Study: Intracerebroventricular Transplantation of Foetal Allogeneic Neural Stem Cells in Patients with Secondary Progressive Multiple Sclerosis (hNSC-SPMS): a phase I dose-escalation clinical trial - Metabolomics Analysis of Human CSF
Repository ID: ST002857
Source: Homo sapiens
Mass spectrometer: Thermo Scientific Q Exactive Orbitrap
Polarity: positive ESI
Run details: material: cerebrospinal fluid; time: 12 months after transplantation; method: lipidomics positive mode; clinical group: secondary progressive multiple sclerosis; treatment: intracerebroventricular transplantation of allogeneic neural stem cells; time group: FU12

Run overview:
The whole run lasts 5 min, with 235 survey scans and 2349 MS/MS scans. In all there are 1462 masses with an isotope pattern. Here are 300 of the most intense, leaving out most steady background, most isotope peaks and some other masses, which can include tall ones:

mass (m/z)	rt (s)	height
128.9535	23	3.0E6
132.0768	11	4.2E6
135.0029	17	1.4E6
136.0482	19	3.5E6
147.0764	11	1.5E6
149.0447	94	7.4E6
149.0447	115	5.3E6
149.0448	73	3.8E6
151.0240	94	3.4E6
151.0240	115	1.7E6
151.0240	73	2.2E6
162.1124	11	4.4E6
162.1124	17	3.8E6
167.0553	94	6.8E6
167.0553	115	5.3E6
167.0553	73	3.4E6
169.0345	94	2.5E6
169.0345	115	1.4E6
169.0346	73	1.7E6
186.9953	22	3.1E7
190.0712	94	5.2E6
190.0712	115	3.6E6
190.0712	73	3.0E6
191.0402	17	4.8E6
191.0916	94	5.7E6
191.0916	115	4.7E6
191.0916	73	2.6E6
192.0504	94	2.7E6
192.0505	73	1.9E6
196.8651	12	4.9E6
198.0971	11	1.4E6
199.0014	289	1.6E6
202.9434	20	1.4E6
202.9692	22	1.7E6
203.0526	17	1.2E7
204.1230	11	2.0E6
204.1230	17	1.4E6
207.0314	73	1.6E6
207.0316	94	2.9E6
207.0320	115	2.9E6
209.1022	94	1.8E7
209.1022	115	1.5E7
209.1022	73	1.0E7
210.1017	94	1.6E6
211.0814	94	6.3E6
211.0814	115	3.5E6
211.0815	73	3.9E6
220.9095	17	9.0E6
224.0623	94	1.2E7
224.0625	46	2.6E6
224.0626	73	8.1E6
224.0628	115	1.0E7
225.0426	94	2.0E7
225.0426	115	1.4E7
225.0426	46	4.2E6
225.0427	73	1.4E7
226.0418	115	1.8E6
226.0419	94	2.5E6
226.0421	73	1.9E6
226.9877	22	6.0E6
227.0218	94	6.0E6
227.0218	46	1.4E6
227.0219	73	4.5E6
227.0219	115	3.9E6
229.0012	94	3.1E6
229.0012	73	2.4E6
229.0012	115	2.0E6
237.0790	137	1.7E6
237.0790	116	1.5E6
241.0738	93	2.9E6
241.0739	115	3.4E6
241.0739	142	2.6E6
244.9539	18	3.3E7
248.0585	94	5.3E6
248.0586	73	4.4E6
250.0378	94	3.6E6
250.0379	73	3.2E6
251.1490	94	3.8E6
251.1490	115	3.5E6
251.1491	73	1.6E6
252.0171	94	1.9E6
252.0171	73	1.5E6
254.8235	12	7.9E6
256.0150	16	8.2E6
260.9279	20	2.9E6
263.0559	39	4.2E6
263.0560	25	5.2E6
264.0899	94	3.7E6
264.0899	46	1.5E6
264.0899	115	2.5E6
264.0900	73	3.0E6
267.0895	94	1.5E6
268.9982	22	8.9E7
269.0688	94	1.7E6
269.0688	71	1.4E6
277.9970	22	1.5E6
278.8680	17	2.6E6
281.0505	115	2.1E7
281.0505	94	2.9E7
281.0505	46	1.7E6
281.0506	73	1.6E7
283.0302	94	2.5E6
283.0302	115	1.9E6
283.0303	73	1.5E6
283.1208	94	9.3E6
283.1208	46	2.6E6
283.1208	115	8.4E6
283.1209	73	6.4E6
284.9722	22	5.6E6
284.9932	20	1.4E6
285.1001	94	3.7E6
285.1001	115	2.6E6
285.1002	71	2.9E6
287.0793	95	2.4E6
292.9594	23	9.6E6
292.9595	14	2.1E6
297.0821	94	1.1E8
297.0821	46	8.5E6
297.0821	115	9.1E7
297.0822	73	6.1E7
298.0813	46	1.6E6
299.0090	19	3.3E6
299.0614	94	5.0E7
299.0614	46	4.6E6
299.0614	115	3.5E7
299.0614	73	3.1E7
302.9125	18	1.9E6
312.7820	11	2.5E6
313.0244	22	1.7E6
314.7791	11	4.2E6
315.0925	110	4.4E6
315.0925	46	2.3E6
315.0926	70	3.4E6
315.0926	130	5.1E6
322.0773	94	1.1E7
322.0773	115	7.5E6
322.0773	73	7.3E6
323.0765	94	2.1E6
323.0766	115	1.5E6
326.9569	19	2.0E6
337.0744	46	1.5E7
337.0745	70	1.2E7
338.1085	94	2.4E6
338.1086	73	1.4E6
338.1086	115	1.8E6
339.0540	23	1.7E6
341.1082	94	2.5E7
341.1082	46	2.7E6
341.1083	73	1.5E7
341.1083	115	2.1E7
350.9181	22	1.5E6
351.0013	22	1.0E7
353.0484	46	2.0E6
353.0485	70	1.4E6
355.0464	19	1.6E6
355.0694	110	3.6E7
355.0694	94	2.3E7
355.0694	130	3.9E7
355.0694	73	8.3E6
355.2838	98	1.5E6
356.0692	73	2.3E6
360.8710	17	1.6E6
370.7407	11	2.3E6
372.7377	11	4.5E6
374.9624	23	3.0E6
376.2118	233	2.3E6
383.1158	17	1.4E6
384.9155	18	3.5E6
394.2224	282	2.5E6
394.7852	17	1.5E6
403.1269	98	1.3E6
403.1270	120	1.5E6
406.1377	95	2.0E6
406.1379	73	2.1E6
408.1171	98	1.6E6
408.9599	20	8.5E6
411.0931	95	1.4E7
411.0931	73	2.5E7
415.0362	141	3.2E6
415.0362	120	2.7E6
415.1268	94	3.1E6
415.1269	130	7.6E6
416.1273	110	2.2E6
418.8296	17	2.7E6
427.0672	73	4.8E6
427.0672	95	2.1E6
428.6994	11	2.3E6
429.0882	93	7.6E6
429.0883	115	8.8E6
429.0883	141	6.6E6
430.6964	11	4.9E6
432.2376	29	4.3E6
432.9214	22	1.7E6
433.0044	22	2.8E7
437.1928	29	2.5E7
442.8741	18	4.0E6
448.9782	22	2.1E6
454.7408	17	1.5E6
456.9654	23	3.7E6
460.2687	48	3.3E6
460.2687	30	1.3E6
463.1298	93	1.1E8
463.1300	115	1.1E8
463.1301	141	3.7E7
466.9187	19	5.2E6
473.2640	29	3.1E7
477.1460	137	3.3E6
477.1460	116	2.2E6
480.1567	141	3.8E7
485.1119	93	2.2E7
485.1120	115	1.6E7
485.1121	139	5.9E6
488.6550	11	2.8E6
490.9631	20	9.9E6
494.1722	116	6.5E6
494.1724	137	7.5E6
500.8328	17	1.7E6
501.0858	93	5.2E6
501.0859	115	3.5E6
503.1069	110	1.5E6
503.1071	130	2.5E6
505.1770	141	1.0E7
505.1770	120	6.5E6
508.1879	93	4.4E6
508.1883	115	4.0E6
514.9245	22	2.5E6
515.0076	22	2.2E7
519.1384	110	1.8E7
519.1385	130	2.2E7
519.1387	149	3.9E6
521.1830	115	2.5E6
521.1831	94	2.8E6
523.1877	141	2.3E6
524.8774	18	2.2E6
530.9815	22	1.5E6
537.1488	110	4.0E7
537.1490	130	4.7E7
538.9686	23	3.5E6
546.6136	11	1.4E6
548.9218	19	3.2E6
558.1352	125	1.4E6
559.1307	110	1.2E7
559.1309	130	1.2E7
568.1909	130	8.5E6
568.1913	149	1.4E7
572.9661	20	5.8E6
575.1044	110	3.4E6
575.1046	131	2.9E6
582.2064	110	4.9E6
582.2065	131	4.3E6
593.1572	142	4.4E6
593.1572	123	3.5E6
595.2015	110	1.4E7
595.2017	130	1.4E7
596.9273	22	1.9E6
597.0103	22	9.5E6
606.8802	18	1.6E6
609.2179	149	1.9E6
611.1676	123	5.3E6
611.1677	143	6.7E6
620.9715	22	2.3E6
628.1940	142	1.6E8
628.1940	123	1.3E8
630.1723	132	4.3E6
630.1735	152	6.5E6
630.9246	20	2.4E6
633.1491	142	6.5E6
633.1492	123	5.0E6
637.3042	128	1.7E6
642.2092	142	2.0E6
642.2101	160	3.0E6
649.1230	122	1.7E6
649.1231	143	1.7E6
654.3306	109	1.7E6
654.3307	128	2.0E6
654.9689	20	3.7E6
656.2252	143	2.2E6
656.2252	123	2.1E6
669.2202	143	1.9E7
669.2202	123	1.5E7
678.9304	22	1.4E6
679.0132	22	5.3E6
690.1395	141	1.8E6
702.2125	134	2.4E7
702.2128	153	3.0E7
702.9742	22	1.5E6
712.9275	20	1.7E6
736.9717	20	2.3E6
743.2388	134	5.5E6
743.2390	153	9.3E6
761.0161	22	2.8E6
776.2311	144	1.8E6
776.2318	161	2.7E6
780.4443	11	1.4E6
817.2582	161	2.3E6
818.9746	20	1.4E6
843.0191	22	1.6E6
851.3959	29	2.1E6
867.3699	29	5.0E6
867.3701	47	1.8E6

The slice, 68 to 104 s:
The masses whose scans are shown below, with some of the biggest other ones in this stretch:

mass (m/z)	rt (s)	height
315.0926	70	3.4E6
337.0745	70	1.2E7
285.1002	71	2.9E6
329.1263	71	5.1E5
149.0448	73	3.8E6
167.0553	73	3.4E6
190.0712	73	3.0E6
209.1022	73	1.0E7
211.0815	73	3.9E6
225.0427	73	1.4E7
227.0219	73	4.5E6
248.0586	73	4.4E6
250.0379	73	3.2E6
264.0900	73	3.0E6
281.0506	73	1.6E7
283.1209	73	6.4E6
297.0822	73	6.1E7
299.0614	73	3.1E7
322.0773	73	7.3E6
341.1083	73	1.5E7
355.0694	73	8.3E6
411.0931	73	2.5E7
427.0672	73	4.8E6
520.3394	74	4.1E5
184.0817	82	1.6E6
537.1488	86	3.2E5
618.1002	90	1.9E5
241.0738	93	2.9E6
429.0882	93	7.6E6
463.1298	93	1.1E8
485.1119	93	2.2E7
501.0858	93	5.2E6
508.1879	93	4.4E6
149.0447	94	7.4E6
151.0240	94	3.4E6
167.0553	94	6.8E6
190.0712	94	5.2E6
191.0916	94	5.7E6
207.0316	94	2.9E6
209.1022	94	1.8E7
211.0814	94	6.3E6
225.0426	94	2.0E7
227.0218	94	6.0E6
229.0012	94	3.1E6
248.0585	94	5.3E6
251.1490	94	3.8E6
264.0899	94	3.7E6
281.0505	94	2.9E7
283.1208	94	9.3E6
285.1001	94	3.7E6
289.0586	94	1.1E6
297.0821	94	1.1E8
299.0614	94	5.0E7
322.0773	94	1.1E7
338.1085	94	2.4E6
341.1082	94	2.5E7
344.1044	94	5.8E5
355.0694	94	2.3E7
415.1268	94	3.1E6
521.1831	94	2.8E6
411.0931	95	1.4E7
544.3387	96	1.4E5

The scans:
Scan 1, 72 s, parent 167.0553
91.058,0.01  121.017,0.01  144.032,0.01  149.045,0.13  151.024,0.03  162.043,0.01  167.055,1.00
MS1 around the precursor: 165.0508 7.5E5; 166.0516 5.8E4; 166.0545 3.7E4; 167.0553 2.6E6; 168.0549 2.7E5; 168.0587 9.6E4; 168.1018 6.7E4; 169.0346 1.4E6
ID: Ion formula C5H11O6+; adduct and structure open. Possibly formed in the source.
Fragment ions: 149.045 C5H9O5+ | 151.024 C4H7O6+ | 167.055 C5H11O6+ (precursor)

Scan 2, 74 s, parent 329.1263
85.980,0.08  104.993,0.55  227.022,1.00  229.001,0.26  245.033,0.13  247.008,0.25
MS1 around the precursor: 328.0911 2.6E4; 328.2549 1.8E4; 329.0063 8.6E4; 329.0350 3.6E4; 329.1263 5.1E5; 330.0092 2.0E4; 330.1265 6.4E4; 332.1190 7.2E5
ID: Formula candidates: C14H22N2O5P+ 0.09. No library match.

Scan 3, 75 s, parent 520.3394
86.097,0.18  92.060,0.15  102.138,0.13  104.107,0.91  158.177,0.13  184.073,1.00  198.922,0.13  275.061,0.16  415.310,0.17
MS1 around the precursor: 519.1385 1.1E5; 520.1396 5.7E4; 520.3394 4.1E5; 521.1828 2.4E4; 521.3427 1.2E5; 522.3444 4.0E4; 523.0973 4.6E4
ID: Level 3: LPC 18:2 | C26H50NO7P | [M+H]+.
Fragment ions: 86.097 C5H12N+ | 104.107 C5H14NO+ | 415.310 C26H41NO3+•

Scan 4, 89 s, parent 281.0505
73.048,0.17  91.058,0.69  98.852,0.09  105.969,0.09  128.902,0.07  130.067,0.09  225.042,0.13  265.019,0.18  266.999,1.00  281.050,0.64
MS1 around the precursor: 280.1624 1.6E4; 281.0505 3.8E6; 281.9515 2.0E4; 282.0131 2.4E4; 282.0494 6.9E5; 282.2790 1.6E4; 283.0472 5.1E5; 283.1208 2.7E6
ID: Likely siloxane background ion.

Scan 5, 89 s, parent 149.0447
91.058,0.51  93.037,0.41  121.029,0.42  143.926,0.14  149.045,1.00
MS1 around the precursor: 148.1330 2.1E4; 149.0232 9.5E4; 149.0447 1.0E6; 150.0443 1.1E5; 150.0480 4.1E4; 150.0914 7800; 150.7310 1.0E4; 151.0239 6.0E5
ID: Ion formula C5H9O5+; adduct and structure open. This ion alone may not settle the call.

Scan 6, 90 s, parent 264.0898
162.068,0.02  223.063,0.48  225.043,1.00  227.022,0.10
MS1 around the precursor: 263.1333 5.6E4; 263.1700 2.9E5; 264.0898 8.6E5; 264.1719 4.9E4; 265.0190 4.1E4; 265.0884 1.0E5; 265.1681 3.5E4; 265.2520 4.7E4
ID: Likely siloxane background ion.

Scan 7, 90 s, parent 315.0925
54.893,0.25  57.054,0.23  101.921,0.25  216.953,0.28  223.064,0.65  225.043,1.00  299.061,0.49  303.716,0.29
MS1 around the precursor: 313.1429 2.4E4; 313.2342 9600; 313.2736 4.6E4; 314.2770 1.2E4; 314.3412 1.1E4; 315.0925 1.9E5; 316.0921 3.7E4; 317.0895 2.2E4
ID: Likely siloxane background ion.

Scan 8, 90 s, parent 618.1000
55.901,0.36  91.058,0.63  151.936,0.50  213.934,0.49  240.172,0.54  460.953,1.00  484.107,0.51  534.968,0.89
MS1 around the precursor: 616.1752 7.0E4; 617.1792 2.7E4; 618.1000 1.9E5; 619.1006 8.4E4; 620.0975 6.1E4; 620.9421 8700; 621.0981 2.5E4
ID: Likely inorganic or metal-containing ion.

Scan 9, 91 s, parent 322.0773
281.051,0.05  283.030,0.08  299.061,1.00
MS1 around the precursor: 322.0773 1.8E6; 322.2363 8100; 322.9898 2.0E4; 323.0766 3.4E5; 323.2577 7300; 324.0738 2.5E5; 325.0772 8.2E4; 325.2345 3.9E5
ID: Likely siloxane background ion.

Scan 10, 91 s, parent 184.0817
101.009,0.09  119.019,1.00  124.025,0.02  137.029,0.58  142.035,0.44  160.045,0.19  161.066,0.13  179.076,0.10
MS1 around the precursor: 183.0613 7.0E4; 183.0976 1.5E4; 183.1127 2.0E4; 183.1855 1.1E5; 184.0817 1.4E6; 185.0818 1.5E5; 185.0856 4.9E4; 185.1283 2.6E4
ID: Likely magnesium adduct ion: MgC7H14NO3+.

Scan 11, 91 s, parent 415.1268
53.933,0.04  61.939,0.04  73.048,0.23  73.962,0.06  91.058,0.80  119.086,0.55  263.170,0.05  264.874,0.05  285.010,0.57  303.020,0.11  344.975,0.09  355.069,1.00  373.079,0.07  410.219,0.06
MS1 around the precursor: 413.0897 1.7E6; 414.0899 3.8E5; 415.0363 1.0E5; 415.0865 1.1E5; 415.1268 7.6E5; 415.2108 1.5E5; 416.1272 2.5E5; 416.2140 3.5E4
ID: Likely siloxane background ion.

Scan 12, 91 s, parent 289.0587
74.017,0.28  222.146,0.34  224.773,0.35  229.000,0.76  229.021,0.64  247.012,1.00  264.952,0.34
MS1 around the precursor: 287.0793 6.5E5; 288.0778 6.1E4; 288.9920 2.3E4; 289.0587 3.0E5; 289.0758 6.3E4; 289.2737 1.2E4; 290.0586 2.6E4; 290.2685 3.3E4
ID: Tentative composition C11H14ClN2O5+. This scan alone may not settle the call. Much of the strong signal is not assigned to this ion.

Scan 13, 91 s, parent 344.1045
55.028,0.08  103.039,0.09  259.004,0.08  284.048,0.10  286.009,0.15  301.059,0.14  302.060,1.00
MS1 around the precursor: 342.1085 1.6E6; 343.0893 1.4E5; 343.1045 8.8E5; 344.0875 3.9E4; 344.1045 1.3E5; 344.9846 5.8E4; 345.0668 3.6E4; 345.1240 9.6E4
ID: Formula candidates: C18H19NO4P+ 0.79. Assuming C18H19NO4P+: fragment formulas: 302.060 C15H13NO4P+, 284.048 C15H11NO3P+. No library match.

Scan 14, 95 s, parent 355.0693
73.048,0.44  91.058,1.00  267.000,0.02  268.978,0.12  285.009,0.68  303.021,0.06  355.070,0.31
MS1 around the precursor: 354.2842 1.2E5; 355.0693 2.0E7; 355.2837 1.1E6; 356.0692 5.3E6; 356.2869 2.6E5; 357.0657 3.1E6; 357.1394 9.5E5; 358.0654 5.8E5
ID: Likely siloxane background ion.

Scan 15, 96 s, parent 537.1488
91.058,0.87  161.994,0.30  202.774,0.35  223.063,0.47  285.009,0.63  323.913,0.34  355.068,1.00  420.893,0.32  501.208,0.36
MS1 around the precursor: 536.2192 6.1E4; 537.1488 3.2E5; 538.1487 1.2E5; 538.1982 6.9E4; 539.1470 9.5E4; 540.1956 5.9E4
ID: Likely siloxane background ion.

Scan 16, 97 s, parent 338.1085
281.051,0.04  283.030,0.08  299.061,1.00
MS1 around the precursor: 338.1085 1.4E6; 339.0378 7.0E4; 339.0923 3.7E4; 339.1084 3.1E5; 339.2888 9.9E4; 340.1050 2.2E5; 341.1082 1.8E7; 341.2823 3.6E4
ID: Likely siloxane background ion.

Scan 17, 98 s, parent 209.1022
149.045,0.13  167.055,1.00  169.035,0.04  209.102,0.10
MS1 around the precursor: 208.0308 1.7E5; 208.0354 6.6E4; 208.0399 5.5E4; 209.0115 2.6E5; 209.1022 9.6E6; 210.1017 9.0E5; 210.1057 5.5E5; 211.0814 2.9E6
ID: Tentative composition C8H17O6+.
Ranked candidates for C8H16O6 [M+H]+: propan-2-yl (2S,3R,4R)-2,3,4,5-tetrahydroxypentanoate, CC(C)OC(=O)C(O)C(O)C(O)CO: 19% | not listed: 81%
Fragment ions: 149.045 C5H9O5+ | 167.055 C5H11O6+ | 209.102 C8H17O6+ (precursor)

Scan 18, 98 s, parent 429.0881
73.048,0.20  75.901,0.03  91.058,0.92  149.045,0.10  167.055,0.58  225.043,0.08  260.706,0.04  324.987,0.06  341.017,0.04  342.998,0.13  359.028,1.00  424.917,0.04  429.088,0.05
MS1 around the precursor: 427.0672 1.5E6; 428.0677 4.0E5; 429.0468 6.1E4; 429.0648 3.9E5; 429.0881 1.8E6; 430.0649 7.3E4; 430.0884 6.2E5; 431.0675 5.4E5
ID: Likely siloxane background ion.

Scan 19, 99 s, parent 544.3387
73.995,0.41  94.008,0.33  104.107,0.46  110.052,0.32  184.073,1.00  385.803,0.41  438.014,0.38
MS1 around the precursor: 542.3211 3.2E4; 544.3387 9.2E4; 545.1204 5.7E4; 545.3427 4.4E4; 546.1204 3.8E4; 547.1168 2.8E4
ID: Fragments are those of a lysophosphatidylcholine. Mass fits LPC 20:4, C28H50NO7P, as [M+H]+.
Fragment ions: 104.107 C5H14NO+ | 184.073 C5H15NO4P+

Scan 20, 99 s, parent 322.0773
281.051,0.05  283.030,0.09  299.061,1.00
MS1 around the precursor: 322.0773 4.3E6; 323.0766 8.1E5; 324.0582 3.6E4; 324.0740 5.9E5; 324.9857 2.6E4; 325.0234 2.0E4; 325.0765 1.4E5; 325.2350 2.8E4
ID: Likely siloxane background ion.

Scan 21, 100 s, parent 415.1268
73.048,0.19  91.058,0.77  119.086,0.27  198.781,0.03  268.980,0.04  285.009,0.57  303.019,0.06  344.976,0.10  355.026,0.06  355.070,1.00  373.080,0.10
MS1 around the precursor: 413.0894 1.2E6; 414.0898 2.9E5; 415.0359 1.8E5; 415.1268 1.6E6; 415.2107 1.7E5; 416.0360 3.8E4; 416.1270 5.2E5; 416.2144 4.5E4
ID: Likely siloxane background ion.

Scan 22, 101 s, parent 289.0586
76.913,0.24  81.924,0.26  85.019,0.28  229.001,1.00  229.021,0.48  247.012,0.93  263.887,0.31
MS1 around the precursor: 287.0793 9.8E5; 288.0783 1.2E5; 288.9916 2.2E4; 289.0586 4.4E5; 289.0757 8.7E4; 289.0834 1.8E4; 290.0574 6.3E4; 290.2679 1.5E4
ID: Tentative composition C11H14ClN2O5+. This scan alone may not settle the call.
Fragment ions: 229.001 C8H6ClN2O4+ | 247.012 C8H8ClN2O5+

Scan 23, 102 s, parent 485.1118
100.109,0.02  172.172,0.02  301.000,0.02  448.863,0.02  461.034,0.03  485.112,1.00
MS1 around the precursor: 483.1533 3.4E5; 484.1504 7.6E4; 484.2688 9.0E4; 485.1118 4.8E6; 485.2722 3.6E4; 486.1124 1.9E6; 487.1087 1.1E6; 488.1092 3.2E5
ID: Tentative composition C23H21F3N2NaO3S+. This ion alone may not settle the call.

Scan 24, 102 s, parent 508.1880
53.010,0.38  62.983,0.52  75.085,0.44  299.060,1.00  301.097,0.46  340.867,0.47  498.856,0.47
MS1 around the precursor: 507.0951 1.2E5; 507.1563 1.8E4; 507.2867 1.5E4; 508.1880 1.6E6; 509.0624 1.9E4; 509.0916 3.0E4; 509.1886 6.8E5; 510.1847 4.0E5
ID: Likely siloxane background ion. This scan alone may not settle the call.

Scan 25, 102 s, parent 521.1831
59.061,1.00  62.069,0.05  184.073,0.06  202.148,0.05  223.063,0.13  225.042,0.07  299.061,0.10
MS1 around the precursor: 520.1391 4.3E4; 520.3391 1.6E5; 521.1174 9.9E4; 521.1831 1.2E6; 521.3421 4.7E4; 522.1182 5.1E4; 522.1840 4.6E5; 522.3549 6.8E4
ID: Formula candidates: C27H29ClF3N2O3+ 0.41. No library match.

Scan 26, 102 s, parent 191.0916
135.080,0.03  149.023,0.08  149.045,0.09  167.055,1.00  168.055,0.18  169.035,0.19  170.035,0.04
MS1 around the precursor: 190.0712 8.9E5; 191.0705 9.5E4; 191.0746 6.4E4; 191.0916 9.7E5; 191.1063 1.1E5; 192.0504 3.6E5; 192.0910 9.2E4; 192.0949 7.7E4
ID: Likely siloxane background ion.

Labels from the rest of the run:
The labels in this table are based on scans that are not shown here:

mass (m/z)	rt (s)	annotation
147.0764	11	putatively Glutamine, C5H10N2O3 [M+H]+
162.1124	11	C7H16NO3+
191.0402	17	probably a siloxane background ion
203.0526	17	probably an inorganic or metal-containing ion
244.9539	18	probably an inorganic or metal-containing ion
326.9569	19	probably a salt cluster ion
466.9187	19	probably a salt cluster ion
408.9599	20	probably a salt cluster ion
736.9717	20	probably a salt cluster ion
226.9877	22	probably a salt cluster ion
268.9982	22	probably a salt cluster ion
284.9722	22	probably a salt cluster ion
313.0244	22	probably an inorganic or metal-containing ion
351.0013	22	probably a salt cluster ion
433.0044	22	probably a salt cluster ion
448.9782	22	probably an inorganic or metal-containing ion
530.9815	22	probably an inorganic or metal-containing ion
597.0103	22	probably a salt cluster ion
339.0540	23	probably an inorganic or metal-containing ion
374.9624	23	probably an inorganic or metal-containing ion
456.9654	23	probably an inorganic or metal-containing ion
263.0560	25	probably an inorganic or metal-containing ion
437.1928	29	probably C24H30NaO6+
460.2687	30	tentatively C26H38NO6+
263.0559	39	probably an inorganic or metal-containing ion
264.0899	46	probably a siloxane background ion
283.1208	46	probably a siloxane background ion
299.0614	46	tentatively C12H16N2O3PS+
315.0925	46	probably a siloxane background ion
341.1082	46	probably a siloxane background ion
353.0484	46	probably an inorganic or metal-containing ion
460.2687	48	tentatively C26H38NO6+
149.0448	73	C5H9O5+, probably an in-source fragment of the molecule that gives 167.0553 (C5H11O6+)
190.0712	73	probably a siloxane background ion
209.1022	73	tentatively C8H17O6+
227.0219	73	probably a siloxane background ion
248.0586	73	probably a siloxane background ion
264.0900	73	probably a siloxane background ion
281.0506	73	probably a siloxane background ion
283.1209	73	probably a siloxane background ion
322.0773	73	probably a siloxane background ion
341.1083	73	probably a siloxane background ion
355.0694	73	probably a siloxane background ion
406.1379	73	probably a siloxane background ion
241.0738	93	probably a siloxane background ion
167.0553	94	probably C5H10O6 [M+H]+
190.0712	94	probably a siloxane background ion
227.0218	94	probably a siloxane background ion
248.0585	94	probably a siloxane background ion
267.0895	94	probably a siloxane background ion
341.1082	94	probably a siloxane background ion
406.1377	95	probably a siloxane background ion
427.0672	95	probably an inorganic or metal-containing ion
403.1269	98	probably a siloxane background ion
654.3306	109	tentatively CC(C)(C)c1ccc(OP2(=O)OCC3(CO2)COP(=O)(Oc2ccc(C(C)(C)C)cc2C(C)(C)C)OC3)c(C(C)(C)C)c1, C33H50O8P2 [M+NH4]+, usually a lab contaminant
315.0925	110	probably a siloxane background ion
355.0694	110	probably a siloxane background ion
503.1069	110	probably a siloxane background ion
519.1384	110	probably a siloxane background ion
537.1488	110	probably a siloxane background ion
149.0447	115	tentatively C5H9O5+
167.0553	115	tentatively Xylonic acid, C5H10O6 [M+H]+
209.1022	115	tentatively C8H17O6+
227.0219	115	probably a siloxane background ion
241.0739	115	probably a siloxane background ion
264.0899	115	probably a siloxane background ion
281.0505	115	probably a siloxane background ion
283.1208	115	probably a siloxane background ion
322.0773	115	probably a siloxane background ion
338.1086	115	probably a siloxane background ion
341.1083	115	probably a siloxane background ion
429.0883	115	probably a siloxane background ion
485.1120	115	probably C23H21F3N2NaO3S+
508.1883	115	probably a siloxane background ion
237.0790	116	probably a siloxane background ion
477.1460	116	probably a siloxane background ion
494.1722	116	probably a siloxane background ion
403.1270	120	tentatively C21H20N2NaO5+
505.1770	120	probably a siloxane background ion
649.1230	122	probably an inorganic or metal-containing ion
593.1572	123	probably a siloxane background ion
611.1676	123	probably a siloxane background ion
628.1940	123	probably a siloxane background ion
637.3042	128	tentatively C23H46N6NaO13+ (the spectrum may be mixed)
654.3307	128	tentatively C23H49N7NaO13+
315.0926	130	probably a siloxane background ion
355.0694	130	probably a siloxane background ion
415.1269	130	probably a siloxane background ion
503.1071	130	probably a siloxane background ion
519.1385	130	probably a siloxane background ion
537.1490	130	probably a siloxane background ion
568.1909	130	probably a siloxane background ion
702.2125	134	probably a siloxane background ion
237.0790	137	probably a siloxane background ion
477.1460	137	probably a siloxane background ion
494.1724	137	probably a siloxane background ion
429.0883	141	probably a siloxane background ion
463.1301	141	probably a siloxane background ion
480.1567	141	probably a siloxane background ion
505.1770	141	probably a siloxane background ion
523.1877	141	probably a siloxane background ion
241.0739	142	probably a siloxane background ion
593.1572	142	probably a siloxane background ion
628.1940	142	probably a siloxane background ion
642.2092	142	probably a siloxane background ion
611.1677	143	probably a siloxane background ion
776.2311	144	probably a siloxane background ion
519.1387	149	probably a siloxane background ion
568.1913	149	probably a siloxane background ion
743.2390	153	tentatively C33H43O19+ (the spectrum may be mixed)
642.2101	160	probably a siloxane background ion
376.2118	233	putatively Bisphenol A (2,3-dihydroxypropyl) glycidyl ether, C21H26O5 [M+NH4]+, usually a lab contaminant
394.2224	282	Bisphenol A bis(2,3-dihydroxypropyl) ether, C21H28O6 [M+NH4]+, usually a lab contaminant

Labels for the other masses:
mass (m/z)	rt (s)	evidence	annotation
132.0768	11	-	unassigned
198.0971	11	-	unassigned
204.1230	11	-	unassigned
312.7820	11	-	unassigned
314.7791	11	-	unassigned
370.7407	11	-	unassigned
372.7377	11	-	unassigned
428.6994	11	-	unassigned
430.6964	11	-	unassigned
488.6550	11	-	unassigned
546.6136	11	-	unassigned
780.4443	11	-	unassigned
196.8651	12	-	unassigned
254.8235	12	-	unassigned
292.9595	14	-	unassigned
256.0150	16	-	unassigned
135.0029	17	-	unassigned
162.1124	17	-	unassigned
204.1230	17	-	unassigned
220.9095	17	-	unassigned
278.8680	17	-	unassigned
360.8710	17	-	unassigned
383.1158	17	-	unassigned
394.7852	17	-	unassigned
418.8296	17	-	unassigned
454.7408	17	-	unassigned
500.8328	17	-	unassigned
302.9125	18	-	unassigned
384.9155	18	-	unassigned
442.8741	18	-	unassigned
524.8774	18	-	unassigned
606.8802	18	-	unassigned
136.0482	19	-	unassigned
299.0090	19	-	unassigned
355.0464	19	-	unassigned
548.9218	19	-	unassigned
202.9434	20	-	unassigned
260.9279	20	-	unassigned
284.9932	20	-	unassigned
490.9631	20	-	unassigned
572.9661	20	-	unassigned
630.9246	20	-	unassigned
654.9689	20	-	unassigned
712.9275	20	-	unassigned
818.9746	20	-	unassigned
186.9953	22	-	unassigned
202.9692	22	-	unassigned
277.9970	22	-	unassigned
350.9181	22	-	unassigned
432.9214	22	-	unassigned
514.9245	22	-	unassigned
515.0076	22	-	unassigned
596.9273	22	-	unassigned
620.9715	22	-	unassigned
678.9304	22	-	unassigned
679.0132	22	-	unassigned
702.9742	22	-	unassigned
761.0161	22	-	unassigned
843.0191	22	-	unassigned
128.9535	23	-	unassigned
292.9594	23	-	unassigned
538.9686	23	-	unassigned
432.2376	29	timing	probably [M+NH4]+ of the molecule that gives 437.1928 (C24H30O6)
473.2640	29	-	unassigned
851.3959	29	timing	probably [2M+Na]+ of the molecule that gives 437.1928 (C24H30O6)
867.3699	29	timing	probably [2M+K]+ of the molecule that gives 437.1928 (C24H30O6)
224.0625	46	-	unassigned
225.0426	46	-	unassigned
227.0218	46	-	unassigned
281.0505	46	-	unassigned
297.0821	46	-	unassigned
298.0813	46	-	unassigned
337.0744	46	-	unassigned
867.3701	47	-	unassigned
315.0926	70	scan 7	probably a siloxane background ion
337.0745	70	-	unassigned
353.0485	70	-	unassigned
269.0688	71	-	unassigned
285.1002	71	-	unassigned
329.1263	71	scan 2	unassigned
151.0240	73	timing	probably an in-source fragment of the molecule that gives 167.0553 (C5H11O6+)
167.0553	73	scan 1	C5H11O6+
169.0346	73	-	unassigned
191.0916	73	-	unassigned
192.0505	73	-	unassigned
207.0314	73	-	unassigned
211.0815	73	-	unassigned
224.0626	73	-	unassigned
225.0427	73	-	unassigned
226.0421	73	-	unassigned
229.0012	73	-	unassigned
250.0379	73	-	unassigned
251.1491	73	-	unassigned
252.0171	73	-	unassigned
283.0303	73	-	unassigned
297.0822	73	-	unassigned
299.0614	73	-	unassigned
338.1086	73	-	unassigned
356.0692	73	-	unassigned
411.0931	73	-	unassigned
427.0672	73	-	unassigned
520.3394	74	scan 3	LPC 18:2, C26H50NO7P [M+H]+
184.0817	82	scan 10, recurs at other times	probably a magnesium adduct ion (perhaps background, or a peak's tail)
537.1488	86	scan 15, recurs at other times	probably a siloxane background ion (perhaps background, or a peak's tail)
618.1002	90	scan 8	probably an inorganic or metal-containing ion
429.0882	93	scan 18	probably a siloxane background ion
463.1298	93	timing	probably [M+H]+ of the molecule that gives 485.1119 (tentatively C23H21F3N2O3S)
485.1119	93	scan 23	tentatively C23H21F3N2NaO3S+, which with 463.1298 and 501.0858 fits [M+Na]+ of C23H21F3N2O3S
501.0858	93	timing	probably [M+K]+ of the molecule that gives 485.1119 (tentatively C23H21F3N2O3S)
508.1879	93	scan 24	probably a siloxane background ion
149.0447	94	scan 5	probably C5H9O5+
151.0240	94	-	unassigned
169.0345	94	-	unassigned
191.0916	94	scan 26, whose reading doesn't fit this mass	unassigned
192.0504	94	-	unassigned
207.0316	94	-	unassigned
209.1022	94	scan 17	tentatively C8H17O6+
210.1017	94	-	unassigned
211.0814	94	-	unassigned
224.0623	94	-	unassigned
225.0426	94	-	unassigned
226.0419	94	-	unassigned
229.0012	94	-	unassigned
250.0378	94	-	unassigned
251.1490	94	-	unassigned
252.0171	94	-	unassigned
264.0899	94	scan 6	probably a siloxane background ion
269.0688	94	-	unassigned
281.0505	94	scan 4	probably a siloxane background ion
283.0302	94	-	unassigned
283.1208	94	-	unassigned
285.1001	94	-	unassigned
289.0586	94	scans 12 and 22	tentatively C11H14ClN2O5+ (the spectrum may be mixed)
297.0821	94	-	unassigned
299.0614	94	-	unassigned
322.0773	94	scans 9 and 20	probably a siloxane background ion
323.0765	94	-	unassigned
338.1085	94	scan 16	probably a siloxane background ion
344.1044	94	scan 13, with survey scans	probably an isotope peak of 341.1082
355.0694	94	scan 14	probably a siloxane background ion
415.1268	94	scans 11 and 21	probably a siloxane background ion
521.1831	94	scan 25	unassigned
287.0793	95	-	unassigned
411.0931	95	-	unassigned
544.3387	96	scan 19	LPC 20:4, C28H50NO7P [M+H]+
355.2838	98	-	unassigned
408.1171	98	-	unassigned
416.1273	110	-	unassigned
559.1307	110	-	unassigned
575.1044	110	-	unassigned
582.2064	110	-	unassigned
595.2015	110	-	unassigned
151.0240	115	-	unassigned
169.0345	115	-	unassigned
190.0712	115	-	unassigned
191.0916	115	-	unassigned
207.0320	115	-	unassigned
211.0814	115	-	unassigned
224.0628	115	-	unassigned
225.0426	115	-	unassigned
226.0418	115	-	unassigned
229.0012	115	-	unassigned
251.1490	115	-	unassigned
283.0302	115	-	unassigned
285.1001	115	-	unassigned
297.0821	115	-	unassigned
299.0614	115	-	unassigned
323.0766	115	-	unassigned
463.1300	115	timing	probably [M+H]+ of the molecule that gives 485.1120 (C23H21F3N2O3S)
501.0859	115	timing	probably [M+K]+ of the molecule that gives 485.1120 (C23H21F3N2O3S)
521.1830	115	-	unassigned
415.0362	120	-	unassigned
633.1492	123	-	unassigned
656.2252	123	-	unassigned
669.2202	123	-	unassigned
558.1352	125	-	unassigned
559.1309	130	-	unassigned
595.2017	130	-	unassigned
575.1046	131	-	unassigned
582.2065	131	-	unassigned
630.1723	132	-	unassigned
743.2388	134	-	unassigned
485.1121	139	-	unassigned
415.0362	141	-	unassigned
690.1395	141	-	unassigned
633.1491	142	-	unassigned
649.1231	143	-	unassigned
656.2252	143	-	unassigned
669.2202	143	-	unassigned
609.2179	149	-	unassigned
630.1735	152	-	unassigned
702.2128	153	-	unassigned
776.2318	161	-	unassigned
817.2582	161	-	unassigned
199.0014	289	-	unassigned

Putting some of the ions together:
- At 29 s, 4 masses probably come from one molecule, C24H30O6: 437.1928 [M+Na]+, 432.2376 [M+NH4]+, 851.3959 [2M+Na]+ and 867.3699 [2M+K]+.
- At 93 s, 3 masses probably come from one molecule, C23H21F3N2O3S: 485.1119 [M+Na]+, 463.1298 [M+H]+ and 501.0858 [M+K]+.
- At 115 s, 3 masses probably come from one molecule, C23H21F3N2O3S: 485.1120 [M+Na]+, 463.1300 [M+H]+ and 501.0859 [M+K]+.